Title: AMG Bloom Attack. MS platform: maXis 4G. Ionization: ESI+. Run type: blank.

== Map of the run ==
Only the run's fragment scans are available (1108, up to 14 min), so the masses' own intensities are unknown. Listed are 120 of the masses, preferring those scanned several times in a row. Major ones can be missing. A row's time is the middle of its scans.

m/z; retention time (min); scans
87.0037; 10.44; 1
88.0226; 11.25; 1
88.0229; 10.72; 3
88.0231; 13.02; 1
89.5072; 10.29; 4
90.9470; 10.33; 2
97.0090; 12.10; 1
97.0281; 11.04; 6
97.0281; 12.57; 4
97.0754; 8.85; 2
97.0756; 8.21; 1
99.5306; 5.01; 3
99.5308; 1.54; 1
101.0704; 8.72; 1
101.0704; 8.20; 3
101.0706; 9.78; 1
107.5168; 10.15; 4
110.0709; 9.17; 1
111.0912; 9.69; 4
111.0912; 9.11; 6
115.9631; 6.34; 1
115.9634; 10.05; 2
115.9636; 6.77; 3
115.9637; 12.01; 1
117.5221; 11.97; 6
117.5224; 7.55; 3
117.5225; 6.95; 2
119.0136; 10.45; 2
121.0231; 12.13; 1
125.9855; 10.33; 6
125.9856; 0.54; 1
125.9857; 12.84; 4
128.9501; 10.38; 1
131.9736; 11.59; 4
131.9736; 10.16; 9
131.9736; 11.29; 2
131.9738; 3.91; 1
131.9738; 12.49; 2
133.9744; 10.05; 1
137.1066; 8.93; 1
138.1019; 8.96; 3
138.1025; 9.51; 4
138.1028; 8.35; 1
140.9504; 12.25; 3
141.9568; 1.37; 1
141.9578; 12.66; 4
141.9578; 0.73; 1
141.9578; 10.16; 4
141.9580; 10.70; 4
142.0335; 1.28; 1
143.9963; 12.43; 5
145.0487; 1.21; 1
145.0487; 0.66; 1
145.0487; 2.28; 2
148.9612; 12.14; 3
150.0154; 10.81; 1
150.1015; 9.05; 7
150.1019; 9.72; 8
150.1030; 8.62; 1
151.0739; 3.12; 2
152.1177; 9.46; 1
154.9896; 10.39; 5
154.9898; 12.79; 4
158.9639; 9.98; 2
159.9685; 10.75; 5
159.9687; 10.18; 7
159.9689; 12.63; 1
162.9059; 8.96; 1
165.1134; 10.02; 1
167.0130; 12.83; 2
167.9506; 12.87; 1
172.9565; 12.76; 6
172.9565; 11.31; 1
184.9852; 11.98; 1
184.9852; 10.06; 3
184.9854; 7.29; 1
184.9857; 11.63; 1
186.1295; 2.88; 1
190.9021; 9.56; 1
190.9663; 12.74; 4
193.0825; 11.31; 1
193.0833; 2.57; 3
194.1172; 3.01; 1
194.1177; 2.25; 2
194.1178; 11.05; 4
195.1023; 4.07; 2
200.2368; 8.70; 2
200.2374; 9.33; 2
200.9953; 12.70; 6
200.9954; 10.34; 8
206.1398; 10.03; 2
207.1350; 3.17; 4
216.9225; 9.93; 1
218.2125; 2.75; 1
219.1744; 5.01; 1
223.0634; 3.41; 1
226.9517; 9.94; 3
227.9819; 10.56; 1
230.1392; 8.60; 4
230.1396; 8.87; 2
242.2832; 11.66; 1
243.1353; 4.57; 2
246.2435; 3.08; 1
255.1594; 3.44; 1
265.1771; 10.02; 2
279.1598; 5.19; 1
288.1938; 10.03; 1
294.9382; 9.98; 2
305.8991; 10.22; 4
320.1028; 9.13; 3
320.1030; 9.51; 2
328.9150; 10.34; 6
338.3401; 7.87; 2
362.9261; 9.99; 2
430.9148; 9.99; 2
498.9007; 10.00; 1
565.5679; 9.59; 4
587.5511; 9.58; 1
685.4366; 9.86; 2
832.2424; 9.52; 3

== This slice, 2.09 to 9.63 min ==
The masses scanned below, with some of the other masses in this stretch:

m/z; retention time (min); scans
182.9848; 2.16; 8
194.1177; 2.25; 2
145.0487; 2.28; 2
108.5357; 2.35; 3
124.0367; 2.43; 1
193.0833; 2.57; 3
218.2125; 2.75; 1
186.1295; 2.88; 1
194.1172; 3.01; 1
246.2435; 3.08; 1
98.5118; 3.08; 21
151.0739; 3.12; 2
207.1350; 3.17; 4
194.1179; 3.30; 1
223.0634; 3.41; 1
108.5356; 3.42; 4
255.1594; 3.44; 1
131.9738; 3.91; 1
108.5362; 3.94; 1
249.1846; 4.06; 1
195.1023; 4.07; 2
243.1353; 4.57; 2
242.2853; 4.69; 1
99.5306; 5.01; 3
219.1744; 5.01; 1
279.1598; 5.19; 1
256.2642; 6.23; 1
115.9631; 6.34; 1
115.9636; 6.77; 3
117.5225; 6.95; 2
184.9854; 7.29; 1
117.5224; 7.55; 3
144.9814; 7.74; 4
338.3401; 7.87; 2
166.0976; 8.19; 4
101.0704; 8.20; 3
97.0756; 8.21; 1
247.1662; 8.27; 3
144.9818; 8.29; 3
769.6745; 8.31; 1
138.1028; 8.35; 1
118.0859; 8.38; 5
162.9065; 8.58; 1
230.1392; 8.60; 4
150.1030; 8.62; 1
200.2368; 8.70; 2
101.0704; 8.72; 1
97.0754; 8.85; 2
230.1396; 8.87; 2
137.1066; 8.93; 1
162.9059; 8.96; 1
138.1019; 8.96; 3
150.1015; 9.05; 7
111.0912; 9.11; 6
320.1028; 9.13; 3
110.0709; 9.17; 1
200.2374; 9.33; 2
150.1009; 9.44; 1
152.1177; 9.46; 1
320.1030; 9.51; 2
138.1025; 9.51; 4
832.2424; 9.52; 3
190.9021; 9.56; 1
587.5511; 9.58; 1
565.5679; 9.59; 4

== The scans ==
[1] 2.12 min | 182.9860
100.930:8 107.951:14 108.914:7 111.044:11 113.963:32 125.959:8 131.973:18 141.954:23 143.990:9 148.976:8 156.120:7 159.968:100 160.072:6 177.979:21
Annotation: Reads as inorganic or metal-containing ion. A better scan would help confirm this.

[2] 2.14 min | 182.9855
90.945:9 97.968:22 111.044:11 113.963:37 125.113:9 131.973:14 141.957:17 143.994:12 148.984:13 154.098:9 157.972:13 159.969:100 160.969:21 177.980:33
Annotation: Reads as inorganic or metal-containing ion. A better scan would help confirm this.

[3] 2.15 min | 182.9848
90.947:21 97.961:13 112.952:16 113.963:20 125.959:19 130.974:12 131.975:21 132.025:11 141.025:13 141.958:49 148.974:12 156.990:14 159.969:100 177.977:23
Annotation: Reads as inorganic or metal-containing ion. A better scan would help confirm this.

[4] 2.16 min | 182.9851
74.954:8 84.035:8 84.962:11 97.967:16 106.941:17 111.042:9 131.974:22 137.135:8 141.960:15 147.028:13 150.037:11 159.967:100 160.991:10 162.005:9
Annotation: Reads as inorganic or metal-containing ion. A better scan would help confirm this.

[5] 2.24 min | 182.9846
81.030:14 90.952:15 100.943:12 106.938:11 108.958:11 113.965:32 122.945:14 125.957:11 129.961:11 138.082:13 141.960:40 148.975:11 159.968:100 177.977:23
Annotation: Reads as inorganic or metal-containing ion. A better scan would help confirm this.

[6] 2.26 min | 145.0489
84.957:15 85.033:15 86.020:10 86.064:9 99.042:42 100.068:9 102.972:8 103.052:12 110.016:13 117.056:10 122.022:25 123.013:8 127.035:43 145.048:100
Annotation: Tentative composition C6H9O4+. This ion alone may not settle the call.

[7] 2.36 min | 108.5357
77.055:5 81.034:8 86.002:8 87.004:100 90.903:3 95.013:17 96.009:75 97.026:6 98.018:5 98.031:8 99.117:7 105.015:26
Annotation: Unassigned.

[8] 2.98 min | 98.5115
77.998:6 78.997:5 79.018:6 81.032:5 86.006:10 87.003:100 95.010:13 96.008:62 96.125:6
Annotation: Unassigned.

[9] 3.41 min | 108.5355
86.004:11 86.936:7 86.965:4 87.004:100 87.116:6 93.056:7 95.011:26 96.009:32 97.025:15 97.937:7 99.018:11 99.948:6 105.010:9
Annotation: Unknown.

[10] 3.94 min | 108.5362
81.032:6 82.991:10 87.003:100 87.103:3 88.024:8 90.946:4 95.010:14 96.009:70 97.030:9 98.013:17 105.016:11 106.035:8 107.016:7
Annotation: Unassigned.

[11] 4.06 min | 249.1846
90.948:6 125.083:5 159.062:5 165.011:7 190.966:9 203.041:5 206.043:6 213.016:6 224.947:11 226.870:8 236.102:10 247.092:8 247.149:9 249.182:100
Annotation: Tentative composition C14H26NaO2+. This ion alone may not settle the call.

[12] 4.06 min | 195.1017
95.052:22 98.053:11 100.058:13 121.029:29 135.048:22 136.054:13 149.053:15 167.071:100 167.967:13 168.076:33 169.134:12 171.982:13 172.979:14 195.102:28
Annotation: The ion is C11H15O3+.

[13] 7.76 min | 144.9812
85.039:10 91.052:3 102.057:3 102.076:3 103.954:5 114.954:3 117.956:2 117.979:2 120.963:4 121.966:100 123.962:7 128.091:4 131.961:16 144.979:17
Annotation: Reads as inorganic or metal-containing ion.

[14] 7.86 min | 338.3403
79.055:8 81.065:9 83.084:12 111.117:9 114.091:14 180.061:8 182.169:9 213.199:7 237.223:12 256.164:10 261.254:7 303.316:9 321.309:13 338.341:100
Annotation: Tentative composition C22H44NO+.

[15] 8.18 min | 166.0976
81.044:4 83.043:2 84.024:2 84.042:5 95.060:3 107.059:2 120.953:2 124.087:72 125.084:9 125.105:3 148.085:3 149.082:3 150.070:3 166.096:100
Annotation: Tentative composition C8H12N3O+.
Fragment ions: 81.044 C4H5N2+ loss of C4H7NO; 95.060 C5H7N2+ loss of C3H5NO; 124.087 C6H10N3+ loss of C2H2O; 166.096 C8H12N3O+ precursor
Possible structures for C8H11N3O [M+H]+ (probability): CC(=O)Nc1ccc(C)c(N)n1 (in silico) 0.08; CC(=O)Nc1nc(N)ccc1C (in silico) 0.03; CC(=O)Nc1cc(C)cc(N)n1 (in silico) 0.03; something else 0.86

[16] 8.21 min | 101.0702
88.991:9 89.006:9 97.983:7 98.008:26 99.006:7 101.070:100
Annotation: Tentative composition C4H9N2O+. A better scan would help confirm this.

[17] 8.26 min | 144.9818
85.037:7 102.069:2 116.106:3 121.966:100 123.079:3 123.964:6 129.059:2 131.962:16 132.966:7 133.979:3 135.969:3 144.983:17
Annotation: Reads as inorganic or metal-containing ion.

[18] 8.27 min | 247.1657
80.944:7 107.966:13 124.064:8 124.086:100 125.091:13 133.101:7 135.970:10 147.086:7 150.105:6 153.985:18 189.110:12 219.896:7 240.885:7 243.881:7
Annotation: Tentative composition C11H23N2O4+. Some main peaks are unassigned, so the spectrum may be mixed.

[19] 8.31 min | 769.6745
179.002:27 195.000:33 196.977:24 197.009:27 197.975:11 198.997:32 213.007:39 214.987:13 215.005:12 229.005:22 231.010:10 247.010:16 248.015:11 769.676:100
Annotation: No annotation.

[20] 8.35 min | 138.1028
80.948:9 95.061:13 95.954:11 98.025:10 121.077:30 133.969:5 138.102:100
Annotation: Likely formula C7H11N3 ([M+H]+, ion C7H12N3+).
Fragment ions: 95.061 C5H7N2+ loss of C2H5N; 121.077 C7H9N2+ loss of NH3; 138.102 C7H12N3+ precursor
Possible structures for C7H11N3 [M+H]+ (probability): N'-pyridin-2-ylethane-1,2-diamine, NCCNc1ccccn1 0.16; N'-pyridin-3-ylethane-1,2-diamine, NCCNc1cccnc1 0.07; 4-(1H-imidazol-2-yl)but-3-en-2-amine, CC(N)C=Cc1ncc[nH]1 0.06; something else 0.71

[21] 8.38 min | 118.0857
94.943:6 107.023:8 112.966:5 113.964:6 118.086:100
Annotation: Tentative composition C5H12NO2+. A better scan would help confirm this.

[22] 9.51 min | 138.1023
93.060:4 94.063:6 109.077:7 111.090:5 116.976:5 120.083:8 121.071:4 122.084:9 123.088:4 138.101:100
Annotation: Likely formula C7H11N3 ([M+H]+, ion C7H12N3+).
Fragment ions: 94.063 C6H8N+ loss of CH4N2; 109.077 C6H9N2+ loss of CH3N; 111.090 C6H11N2+ loss of HCN; 138.101 C7H12N3+ precursor
Possible structures for C7H11N3 [M+H]+ (probability): 2,4,6-triaminotoluene, Cc1c(N)cc(N)cc1N 0.22; 3-[amino(methyl)amino]aniline, CN(N)c1cccc(N)c1 0.08; 4-(aminomethyl)-6-methylpyridin-2-amine, Cc1cc(CN)cc(N)n1 0.04; something else 0.66

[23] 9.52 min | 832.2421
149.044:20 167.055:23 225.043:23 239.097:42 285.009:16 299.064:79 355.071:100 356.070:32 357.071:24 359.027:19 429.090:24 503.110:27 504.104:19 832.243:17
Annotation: Reads as siloxane background ion.

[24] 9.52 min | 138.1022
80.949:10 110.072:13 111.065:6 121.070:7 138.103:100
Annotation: Likely formula C7H11N3 ([M+H]+, ion C7H12N3+).

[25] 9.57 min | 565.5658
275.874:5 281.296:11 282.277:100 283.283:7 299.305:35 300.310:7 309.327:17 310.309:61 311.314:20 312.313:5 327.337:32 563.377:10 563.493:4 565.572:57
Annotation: Candidate ion formulas, none certain: C36H73N2O2+, score 0.31.

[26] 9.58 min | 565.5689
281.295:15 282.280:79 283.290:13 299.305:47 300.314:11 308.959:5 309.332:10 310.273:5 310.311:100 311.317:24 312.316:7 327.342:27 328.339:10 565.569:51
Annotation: Tentatively N-[2-(hexadecanoylamino)ethyl]octadecanamide, CCCCCCCCCCCCCCCCCC(=O)NCCNC(=O)CCCCCCCCCCCCCCC or a related isomer (C36H72N2O2, [M+H]+).
Fragment ions: 281.295 C18H37N2+; 282.280 C18H36NO+; 299.305 C18H39N2O+; 310.273 C19H36NO2+; 310.311 C20H40NO+; 565.569 C36H73N2O2+ precursor

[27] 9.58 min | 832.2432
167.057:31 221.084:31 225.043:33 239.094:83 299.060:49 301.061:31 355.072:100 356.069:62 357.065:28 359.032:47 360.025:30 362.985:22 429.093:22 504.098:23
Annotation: Reads as siloxane background ion. A better scan would help confirm this.

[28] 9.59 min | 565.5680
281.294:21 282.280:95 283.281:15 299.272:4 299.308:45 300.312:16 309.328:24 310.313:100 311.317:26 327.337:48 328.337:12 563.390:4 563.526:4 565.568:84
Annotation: The ion is C36H73N2O2+.
Fragment ions: 281.294 C18H37N2+; 282.280 C18H36NO+; 299.308 C18H39N2O+; 309.328 C20H41N2+; 327.337 C20H43N2O+; 565.568 C36H73N2O2+ precursor

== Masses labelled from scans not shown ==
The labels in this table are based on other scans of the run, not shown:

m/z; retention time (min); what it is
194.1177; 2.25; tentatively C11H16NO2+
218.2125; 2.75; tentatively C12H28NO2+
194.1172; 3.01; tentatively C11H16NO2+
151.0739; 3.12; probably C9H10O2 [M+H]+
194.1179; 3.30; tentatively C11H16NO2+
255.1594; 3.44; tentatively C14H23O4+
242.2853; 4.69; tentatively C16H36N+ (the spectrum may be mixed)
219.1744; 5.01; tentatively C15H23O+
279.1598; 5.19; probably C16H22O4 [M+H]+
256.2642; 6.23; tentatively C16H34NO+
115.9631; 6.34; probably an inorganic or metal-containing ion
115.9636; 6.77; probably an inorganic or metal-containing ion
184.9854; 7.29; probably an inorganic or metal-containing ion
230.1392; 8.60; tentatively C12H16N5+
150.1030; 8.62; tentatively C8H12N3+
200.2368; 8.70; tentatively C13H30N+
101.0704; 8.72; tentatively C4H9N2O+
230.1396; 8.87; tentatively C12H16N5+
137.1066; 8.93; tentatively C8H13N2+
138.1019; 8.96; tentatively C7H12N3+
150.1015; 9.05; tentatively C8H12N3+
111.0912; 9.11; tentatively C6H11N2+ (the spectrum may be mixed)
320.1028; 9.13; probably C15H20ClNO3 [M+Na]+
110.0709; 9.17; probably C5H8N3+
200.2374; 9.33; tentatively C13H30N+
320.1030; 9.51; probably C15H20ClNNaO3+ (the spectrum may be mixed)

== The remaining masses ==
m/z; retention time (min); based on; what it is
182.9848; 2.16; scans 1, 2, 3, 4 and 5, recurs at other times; probably an inorganic or metal-containing ion (perhaps background, or a peak's tail)
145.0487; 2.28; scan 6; tentatively C6H9O4+
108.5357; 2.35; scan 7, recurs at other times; unknown (perhaps background, or a peak's tail)
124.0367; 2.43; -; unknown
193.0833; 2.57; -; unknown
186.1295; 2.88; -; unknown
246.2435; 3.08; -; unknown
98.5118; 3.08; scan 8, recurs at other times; unknown (perhaps background, or a peak's tail)
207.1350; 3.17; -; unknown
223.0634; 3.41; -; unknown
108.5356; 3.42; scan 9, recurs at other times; unknown (perhaps background, or a peak's tail)
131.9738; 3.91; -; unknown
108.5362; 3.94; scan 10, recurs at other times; unknown (perhaps background, or a peak's tail)
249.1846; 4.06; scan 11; tentatively C14H26NaO2+
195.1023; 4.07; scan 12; probably C11H15O3+
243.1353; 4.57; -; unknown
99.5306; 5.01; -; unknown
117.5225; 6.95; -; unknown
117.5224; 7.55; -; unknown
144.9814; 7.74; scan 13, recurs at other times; probably an inorganic or metal-containing ion (perhaps background, or a peak's tail)
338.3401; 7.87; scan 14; tentatively C22H44NO+
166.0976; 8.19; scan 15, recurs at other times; tentatively C8H12N3O+ (perhaps background, or a peak's tail)
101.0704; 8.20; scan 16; tentatively C4H9N2O+
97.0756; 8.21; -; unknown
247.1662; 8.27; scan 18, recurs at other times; tentatively C11H23N2O4+ (the spectrum may be mixed) (perhaps background, or a peak's tail)
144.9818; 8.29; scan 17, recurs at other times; probably an inorganic or metal-containing ion (perhaps background, or a peak's tail)
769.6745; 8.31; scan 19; unknown
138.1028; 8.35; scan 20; probably C7H11N3 [M+H]+
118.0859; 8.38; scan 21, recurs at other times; tentatively C5H12NO2+ (perhaps background, or a peak's tail)
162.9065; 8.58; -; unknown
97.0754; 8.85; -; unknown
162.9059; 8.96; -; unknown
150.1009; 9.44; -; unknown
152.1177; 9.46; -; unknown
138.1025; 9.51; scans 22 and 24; probably C7H11N3 [M+H]+
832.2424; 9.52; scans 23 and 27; probably a siloxane background ion
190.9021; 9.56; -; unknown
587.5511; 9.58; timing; probably [M+Na]+ of the molecule that gives 565.5679 (tentatively N-[2-(hexadecanoylamino)ethyl]octadecanamide or an isomer), usually a lab contaminant
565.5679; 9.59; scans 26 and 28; tentatively N-[2-(hexadecanoylamino)ethyl]octadecanamide or an isomer, C36H72N2O2 [M+H]+, usually a lab contaminant

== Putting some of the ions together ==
- At 9.59 min, 2 masses probably come from one molecule, tentatively N-[2-(hexadecanoylamino)ethyl]octadecanamide or an isomer (C36H72N2O2), usually a lab contaminant: 565.5679 [M+H]+ and 587.5511 [M+Na]+.